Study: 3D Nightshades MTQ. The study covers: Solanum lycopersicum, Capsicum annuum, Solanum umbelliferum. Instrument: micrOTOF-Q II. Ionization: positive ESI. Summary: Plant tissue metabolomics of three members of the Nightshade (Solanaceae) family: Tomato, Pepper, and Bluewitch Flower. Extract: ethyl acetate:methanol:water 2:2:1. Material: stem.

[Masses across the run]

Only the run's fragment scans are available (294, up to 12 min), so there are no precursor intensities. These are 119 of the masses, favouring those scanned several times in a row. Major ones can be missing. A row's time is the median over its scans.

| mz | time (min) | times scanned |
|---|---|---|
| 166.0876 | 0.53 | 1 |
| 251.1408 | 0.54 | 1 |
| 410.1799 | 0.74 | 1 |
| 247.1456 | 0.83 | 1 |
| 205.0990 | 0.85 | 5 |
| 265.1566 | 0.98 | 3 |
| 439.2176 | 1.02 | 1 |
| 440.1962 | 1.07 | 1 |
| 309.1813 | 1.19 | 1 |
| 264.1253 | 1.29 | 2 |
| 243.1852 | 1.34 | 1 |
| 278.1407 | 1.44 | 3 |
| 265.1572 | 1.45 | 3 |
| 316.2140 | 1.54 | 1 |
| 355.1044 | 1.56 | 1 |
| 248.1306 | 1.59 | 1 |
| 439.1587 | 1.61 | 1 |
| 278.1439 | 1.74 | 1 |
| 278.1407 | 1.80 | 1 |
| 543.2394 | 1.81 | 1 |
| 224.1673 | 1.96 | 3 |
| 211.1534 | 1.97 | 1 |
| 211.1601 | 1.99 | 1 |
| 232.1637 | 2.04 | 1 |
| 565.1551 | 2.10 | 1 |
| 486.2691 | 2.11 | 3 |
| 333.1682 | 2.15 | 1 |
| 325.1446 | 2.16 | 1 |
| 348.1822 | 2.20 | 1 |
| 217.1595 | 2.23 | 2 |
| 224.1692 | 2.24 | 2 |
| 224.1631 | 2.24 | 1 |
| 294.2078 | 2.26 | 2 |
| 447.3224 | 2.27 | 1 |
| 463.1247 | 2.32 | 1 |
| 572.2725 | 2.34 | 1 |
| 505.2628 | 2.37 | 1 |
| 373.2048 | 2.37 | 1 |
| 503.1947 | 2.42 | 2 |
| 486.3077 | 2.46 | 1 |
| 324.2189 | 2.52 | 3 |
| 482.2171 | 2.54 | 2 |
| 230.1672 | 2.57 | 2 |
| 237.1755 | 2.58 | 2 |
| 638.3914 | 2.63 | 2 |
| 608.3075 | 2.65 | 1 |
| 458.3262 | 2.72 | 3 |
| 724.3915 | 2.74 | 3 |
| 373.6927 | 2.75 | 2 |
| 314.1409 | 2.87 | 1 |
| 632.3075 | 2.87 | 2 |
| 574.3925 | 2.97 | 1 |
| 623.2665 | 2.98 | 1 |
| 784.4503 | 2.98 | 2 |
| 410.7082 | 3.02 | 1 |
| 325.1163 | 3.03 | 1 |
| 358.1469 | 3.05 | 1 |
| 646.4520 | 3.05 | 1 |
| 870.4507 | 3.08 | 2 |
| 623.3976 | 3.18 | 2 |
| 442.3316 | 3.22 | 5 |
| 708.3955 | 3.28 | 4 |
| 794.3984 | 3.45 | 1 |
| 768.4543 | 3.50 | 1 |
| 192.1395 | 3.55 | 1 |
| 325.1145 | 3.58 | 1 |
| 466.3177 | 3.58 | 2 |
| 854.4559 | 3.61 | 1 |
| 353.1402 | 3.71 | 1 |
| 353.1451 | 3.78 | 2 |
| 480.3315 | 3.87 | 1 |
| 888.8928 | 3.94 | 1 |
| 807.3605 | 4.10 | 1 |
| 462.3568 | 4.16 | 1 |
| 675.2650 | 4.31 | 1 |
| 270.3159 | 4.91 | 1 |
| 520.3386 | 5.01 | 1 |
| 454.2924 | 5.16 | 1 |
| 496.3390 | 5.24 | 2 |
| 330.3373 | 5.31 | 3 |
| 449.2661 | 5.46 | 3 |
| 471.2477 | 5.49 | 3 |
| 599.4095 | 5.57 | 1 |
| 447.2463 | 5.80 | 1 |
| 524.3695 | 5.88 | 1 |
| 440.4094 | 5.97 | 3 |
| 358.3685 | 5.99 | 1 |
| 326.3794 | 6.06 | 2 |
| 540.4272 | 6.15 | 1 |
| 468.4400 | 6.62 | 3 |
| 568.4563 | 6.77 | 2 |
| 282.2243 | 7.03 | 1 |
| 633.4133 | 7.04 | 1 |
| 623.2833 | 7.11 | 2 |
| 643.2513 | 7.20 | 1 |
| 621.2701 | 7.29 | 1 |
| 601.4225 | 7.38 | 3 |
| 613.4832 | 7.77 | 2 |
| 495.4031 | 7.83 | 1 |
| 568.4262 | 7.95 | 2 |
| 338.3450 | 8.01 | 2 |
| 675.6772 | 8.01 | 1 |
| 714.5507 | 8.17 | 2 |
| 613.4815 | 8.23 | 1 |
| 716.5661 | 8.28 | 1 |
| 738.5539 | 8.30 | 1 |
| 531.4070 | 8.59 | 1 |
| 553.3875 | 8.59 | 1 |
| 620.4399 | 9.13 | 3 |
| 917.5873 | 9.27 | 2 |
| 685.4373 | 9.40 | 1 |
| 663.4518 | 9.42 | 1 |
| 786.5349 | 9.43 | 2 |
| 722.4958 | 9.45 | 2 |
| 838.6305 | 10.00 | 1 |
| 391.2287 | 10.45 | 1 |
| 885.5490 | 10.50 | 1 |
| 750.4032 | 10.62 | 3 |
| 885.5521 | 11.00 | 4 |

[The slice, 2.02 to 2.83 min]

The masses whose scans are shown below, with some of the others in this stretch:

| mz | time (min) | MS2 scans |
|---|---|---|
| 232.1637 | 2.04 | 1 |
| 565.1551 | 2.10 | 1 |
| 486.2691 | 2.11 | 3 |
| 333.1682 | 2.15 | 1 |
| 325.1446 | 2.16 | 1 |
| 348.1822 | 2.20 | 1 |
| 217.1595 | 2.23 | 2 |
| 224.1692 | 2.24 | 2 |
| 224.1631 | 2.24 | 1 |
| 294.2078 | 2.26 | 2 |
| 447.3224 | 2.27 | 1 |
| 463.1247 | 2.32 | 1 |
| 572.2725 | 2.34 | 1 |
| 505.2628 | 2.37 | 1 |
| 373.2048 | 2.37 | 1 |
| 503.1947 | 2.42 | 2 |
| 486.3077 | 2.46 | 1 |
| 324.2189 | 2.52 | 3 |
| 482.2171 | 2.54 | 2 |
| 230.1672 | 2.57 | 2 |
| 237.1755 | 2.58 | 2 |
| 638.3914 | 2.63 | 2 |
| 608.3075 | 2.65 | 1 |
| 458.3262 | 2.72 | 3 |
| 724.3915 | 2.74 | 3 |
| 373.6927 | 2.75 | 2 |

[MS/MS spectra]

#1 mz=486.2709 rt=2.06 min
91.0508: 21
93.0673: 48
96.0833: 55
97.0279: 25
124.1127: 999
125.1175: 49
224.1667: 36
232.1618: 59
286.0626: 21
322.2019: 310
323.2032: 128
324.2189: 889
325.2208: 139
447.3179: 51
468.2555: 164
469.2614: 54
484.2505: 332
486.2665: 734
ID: Ion formula C24H40NO9+; adduct and structure open.
Assigned peaks:
- 124.1127 = C8H14N+
- 322.2019 = C18H28NO4+
- 324.2189 = C18H30NO4+
- 468.2555 = C24H38NO8+ loss of H2O
- 486.2665 = C24H40NO9+ (precursor)

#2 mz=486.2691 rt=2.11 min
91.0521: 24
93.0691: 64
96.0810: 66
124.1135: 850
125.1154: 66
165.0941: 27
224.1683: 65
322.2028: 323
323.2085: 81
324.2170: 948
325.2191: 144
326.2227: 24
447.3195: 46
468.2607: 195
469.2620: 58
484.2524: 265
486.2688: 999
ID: Ion formula C24H40NO9+; adduct and structure open.
Assigned peaks:
- 93.0691 = C7H9+
- 96.0810 = C6H10N+
- 124.1135 = C8H14N+
- 322.2028 = C18H28NO4+
- 324.2170 = C18H30NO4+
- 468.2607 = C24H38NO8+ loss of H2O
- 486.2688 = C24H40NO9+ (precursor)

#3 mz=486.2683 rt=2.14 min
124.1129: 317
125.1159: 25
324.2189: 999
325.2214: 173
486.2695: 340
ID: Ion formula C24H40NO9+; adduct and structure open.
Assigned peaks:
- 124.1129 = C8H14N+
- 324.2189 = C18H30NO4+
- 486.2695 = C24H40NO9+ (precursor)

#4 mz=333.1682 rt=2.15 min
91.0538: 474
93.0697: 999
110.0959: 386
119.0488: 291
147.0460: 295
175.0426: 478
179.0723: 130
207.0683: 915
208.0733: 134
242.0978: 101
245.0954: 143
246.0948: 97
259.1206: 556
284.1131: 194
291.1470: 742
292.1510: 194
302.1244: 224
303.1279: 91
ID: Tentative composition C15H21N6O3+. This scan alone may not settle the call.
Assigned peaks:
- 91.0538 = C7H7+
- 93.0697 = C7H9+
- 110.0959 = C7H12N+
- 119.0488 = C8H7O+
- 147.0460 = C9H7O2+
- 179.0723 = C10H11O3+
- 207.0683 = C12H7N4+
- 245.0954 = C13H13N2O3+ loss of C2H8N4
- 259.1206 = C13H15N4O2+ loss of C2H6N2O
- 284.1131 = C14H14N5O2+
- 291.1470 = C14H19N4O3+ loss of CH2N2
- 302.1244 = C14H16N5O3+ loss of CH5N

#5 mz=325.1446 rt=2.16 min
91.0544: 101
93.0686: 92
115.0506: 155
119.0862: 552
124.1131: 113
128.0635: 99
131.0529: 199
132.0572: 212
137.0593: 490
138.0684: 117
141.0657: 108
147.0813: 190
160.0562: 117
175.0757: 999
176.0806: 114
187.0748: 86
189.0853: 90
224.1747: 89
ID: Tentative composition C20H21O4+.
Assigned peaks:
- 91.0544 = C7H7+
- 93.0686 = C7H9+
- 119.0862 = C9H11+
- 137.0593 = C8H9O2+
- 147.0813 = C10H11O+
- 175.0757 = C11H11O2+
- 187.0748 = C12H11O2+

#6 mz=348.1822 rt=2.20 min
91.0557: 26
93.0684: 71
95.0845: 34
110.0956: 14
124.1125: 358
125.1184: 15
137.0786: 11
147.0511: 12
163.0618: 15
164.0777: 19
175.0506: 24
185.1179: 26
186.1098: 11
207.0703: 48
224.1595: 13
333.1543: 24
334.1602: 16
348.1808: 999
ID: Likely formula C19H25NO5 ([M+H]+, ion C19H26NO5+).
Assigned peaks:
- 91.0557 = C7H7+
- 93.0684 = C7H9+
- 95.0845 = C7H11+
- 110.0956 = C7H12N+
- 124.1125 = C8H14N+
- 163.0618 = C6H11O5+
- 185.1179 = C10H17O3+
- 348.1808 = C19H26NO5+ (precursor)
Ranked candidates for C19H25NO5 [M+H]+:
- 0.18 COc1cc(C=CC(=O)OC2CC3CCC(C2)N3C)cc(OC)c1O (in silico)
- 0.03 CC(=O)Oc1cccc(C(CO)C(=O)OC2CC3CCC(C2)N3C)c1
- 0.79 other

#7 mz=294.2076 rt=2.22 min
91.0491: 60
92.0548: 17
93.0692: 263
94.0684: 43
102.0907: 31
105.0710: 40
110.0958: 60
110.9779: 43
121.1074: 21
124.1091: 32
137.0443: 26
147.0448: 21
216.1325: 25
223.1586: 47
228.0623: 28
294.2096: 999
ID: Tentative composition C17H28NO3+.
Assigned peaks:
- 93.0692 = C7H9+
- 102.0907 = C5H12NO+
- 105.0710 = C8H9+
- 110.0958 = C7H12N+
- 147.0448 = C9H7O2+
- 294.2096 = C17H28NO3+ (precursor)

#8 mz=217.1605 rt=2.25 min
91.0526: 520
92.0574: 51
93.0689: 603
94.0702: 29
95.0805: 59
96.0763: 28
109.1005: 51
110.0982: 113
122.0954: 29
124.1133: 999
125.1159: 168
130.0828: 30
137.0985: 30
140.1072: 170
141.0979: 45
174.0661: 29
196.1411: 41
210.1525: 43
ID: Not annotated.

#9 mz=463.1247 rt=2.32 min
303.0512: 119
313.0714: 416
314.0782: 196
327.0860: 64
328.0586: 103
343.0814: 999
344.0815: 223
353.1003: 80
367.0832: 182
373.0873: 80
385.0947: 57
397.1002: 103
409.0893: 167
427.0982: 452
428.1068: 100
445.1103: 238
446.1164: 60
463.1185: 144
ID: Ion formula C22H23O11+; adduct and structure open. Class: Flavonoids.
Assigned peaks:
- 303.0512 = C15H11O7+
- 313.0714 = C17H13O6+
- 327.0860 = C18H15O6+
- 343.0814 = C18H15O7+
- 353.1003 = C20H17O6+
- 367.0832 = C20H15O7+
- 385.0947 = C20H17O8+ loss of C2H6O3
- 409.0893 = C22H17O8+ loss of 3 H2O
- 445.1103 = C22H21O10+ loss of H2O

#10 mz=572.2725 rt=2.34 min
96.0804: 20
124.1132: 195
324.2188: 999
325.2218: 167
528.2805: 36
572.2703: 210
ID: Formula candidates: C27H42NO12+ 0.18. Small ions: 124.1132 C8H14N+.

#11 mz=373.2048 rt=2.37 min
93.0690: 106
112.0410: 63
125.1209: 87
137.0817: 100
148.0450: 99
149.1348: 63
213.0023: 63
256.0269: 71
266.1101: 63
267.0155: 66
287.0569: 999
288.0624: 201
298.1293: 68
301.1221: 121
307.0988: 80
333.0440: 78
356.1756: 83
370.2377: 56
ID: Small ions: 149.1348 C11H17+, 112.0410 C5H6NO2+.

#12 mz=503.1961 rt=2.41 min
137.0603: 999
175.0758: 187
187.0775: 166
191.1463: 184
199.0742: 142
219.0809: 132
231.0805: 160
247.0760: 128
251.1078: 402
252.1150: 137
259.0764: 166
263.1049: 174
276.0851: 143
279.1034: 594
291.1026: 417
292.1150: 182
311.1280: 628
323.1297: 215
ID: Ion formula C26H31O10+; adduct and structure open. Class: 2-arylbenzofuran flavonoids.
Assigned peaks:
- 137.0603 = C8H9O2+
- 175.0758 = C11H11O2+
- 187.0775 = C12H11O2+
- 199.0742 = C13H11O2+
- 219.0809 = C16H11O+
- 231.0805 = C17H11O+
- 247.0760 = C17H11O2+
- 251.1078 = C17H15O2+
- 259.0764 = C18H11O2+
- 263.1049 = C18H15O2+
- 279.1034 = C18H15O3+
- 291.1026 = C19H15O3+
- 311.1280 = C19H19O4+
- 323.1297 = C20H19O4+

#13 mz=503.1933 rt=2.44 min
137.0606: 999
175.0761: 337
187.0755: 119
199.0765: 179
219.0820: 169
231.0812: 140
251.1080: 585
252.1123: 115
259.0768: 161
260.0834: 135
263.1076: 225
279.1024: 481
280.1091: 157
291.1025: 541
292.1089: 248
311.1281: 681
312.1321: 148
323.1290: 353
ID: Level 2: Dehydrodiconiferyl alcohol 4-O-beta-D-glucopyranoside | C26H32O11 | [M+H-H2O]+ | COc1cc(C2Oc3c(OC)cc(C=CCO)cc3C2CO)ccc1OC1OC(CO)C(O)C(O)C1O A positional isomer or stereoisomer could give the same spectrum. Belongs to 2-arylbenzofuran flavonoids.
Assigned peaks:
- 137.0606 = C8H9O2+
- 175.0761 = C11H11O2+
- 187.0755 = C12H11O2+
- 199.0765 = C13H11O2+
- 219.0820 = C16H11O+
- 231.0812 = C17H11O+
- 251.1080 = C17H15O2+
- 259.0768 = C18H11O2+
- 263.1076 = C18H15O2+
- 279.1024 = C18H15O3+
- 291.1025 = C19H15O3+
- 311.1281 = C19H19O4+
- 323.1290 = C20H19O4+

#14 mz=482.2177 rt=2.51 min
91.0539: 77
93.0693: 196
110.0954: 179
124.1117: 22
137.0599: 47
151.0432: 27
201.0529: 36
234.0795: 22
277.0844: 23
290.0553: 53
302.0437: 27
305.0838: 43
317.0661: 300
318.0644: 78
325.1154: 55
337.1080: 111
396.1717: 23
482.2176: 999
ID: Likely formula C27H31NO7 ([M+H]+, ion C27H32NO7+). This scan alone may not settle the call.
Assigned peaks:
- 91.0539 = C7H7+
- 93.0693 = C7H9+
- 110.0954 = C7H12N+
- 124.1117 = C8H14N+
- 137.0599 = C8H9O2+
- 201.0529 = C12H9O3+
- 234.0795 = C12H12NO4+
- 277.0844 = C18H13O3+
- 305.0838 = C19H13O4+
- 317.0661 = C16H13O7+
- 318.0644 = C15H12NO7+
- 337.1080 = C20H17O5+
- 482.2176 = C27H32NO7+ (precursor)
Ranked candidates for C27H31NO7 [M+H]+:
- 0.18 COc1cc(C2Oc3c(OC)cc(C=CC(=O)OC4CC5CCC(C4)N5)cc3C2CO)ccc1O (in silico)
- 0.82 other

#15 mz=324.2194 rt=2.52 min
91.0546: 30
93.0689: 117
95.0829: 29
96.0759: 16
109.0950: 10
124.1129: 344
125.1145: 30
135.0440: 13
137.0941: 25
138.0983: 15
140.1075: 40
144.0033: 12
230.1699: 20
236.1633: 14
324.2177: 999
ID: Likely formula C18H29NO4 ([M+H]+, ion C18H30NO4+). This scan alone may not settle the call.
Assigned peaks:
- 91.0546 = C7H7+
- 93.0689 = C7H9+
- 124.1129 = C8H14N+
- 140.1075 = C8H14NO+
- 236.1633 = C14H22NO2+ loss of C4H8O2
- 324.2177 = C18H30NO4+ (precursor)
Ranked candidates for C18H29NO4 [M+H]+:
- 0.19 CN1C2CCC1CC(OC(=O)C1C(O)C(O)C3CC1C3(C)C)C2
- 0.81 other

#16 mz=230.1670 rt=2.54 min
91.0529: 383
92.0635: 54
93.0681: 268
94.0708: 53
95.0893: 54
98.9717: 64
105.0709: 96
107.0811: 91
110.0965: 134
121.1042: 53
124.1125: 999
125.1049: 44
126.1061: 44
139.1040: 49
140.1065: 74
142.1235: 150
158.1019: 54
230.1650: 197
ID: Formula candidates: C14H20N3+ 0.08.

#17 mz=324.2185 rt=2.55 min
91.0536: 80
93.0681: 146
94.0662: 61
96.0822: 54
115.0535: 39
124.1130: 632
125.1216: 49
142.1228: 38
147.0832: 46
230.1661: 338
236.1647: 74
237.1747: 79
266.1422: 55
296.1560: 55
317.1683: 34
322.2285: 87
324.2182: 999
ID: Likely formula C18H29NO4 ([M+H]+, ion C18H30NO4+). This scan alone may not settle the call.
Assigned peaks:
- 91.0536 = C7H7+
- 94.0662 = C6H8N+
- 96.0822 = C6H10N+
- 115.0535 = C9H7+
- 124.1130 = C8H14N+
- 142.1228 = C8H16NO+
- 236.1647 = C14H22NO2+ loss of C4H8O2
- 266.1422 = C14H20NO4+ loss of C4H10
- 324.2182 = C18H30NO4+ (precursor)
Ranked candidates for C18H29NO4 [M+H]+:
- 0.19 CN1C2CCC1CC(OC(=O)C1C(O)C(O)C3CC1C3(C)C)C2
- 0.81 other

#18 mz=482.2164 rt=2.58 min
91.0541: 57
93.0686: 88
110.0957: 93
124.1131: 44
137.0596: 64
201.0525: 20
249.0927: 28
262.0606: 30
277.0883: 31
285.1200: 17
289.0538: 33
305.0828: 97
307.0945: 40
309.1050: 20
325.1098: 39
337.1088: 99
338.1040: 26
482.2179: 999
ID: Likely formula C27H31NO7 ([M+H]+, ion C27H32NO7+). This scan alone may not settle the call.
Assigned peaks:
- 91.0541 = C7H7+
- 93.0686 = C7H9+
- 110.0957 = C7H12N+
- 124.1131 = C8H14N+
- 137.0596 = C8H9O2+
- 249.0927 = C17H13O2+
- 277.0883 = C18H13O3+
- 305.0828 = C19H13O4+
- 307.0945 = C19H15O4+
- 325.1098 = C19H17O5+
- 337.1088 = C20H17O5+
- 338.1040 = C19H16NO5+
- 482.2179 = C27H32NO7+ (precursor)
Ranked candidates for C27H31NO7 [M+H]+:
- 0.16 COc1cc(C2Oc3c(OC)cc(C=CC(=O)OC4CC5CCC(C4)N5)cc3C2CO)ccc1O (in silico)
- 0.84 other

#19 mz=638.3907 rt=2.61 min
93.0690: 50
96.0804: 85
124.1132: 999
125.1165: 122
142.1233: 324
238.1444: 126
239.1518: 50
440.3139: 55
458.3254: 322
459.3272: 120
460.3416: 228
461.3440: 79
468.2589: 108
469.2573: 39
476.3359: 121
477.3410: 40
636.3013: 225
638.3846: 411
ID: Formula candidates: C34H56NO10+ 0.24. Neutral losses: C6H10O5 to 476.3359, C6H12O6 to 458.3254. Small ions: 124.1132 C8H14N+.

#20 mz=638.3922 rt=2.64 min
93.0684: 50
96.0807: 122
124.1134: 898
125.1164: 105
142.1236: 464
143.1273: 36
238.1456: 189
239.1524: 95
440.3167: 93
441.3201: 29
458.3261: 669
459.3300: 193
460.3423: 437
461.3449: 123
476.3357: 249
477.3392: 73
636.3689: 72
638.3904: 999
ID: Formula candidates: C34H56NO10+ 0.54; C41H52NO5+ 0.19. Assuming C34H56NO10+: assigned ions: 476.3357 C28H46NO5+, 460.3423 C28H46NO4+, 458.3261 C28H44NO4+, 440.3167 C28H42NO3+, 238.1456 C13H20NO3+, 142.1236 C8H16NO+, 124.1134 C8H14N+, 96.0807 C6H10N+, 93.0684 C7H9+. Neutral losses: C6H10O5 to 476.3357, C6H12O6 to 458.3261.

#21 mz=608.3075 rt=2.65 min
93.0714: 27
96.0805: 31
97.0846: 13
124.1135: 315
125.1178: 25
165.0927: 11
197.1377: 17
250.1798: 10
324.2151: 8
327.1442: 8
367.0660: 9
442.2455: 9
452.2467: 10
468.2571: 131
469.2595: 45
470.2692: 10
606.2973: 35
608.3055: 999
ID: Formula candidates: C31H46NO11+ 0.13. Small ions: 124.1135 C8H14N+, 93.0714 C7H9+.

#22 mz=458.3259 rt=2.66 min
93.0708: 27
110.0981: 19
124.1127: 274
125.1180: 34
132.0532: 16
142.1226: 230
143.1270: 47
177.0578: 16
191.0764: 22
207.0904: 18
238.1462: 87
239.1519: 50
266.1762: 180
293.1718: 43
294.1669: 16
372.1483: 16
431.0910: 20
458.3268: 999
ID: Small ions: 110.0981 C7H12N+, 93.0708 C7H9+.

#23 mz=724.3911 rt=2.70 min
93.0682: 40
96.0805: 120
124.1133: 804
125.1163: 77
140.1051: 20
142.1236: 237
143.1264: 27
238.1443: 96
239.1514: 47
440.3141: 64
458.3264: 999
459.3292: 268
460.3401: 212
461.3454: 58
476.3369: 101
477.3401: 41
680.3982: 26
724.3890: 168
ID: Tentative composition C37H58NO13+.
Assigned peaks:
- 96.0805 = C6H10N+
- 124.1133 = C8H14N+
- 142.1236 = C8H16NO+
- 238.1443 = C13H20NO3+
- 239.1514 = C10H23O6+
- 458.3264 = C28H44NO4+
- 460.3401 = C28H46NO4+
- 476.3369 = C28H46NO5+
- 724.3890 = C37H58NO13+ (precursor)

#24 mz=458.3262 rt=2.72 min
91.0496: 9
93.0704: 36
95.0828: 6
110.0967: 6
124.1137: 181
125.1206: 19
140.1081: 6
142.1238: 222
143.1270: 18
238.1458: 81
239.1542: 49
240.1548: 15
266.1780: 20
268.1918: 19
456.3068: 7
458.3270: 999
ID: Formula candidates: C28H44NO4+ 0.57. If right, neutral C28H43NO4, [M+H]+. Assuming C28H44NO4+: fragments: 268.1918 C15H26NO3+, 266.1780 C15H24NO3+, 238.1458 C13H20NO3+, 142.1238 C8H16NO+, 124.1137 C8H14N+, 93.0704 C7H9+.

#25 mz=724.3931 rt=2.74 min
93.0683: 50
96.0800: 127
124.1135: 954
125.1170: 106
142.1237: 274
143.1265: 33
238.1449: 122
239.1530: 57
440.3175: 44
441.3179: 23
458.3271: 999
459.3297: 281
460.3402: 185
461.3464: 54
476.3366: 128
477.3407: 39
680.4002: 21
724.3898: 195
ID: Tentative composition C37H58NO13+.
Assigned peaks:
- 93.0683 = C7H9+
- 96.0800 = C6H10N+
- 124.1135 = C8H14N+
- 142.1237 = C8H16NO+
- 238.1449 = C13H20NO3+
- 440.3175 = C28H42NO3+
- 458.3271 = C28H44NO4+
- 460.3402 = C28H46NO4+
- 476.3366 = C28H46NO5+
- 724.3898 = C37H58NO13+ (precursor)

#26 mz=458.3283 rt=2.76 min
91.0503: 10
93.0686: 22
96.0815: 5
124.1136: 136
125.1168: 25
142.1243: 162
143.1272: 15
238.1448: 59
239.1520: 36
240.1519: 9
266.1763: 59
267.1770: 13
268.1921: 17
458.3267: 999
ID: Formula candidates: C28H44NO4+ 0.40. Small ions: 124.1136 C8H14N+.

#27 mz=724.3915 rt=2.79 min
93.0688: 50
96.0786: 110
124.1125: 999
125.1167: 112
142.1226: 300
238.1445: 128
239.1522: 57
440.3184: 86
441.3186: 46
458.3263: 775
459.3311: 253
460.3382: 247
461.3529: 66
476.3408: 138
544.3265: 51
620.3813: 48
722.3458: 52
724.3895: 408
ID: Tentative composition C37H58NO13+.
Assigned peaks:
- 93.0688 = C7H9+
- 124.1125 = C8H14N+
- 142.1226 = C8H16NO+
- 238.1445 = C13H20NO3+
- 441.3186 = C25H45O6+
- 458.3263 = C28H44NO4+
- 460.3382 = C28H46NO4+
- 461.3529 = C25H49O7+
- 476.3408 = C28H46NO5+
- 544.3265 = C31H46NO7+
- 620.3813 = C34H54NO9+
- 724.3895 = C37H58NO13+ (precursor)

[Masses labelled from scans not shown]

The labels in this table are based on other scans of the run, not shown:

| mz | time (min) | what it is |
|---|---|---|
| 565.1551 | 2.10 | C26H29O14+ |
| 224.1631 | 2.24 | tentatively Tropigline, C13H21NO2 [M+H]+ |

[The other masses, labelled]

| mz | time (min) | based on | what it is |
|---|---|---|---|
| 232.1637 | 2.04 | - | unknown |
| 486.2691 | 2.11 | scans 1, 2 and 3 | C24H40NO9+ |
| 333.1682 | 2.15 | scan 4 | tentatively C15H21N6O3+ |
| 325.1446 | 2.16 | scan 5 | tentatively C20H21O4+ |
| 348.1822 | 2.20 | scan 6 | probably C19H25NO5 [M+H]+ |
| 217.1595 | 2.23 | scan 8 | unknown |
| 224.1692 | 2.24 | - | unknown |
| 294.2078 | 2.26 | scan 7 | tentatively C17H28NO3+ |
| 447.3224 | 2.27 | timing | probably [2M+H]+ of the molecule that gives 224.1631 (tentatively Tropigline) |
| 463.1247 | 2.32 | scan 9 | C22H23O11+ |
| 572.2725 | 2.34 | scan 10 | unknown |
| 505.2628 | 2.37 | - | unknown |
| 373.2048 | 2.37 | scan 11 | unknown |
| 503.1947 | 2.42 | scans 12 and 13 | putatively Dehydrodiconiferyl alcohol 4-O-beta-D-glucopyranoside or an isomer, C26H32O11 [M+H-H2O]+ |
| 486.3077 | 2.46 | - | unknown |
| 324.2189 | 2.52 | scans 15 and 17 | probably C18H29NO4 [M+H]+ |
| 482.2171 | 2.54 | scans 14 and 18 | probably C27H31NO7 [M+H]+ |
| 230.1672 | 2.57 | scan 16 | unknown |
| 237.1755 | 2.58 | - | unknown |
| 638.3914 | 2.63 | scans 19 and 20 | unknown |
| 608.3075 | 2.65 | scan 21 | unknown |
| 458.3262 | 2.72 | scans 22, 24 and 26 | unknown |
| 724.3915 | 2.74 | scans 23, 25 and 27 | tentatively C37H58NO13+ |
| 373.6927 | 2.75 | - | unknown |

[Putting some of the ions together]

- At 2.24 min, 2 masses probably come from one molecule, tentatively Tropigline (C13H21NO2): 224.1631 [M+H]+ and 447.3224 [2M+H]+.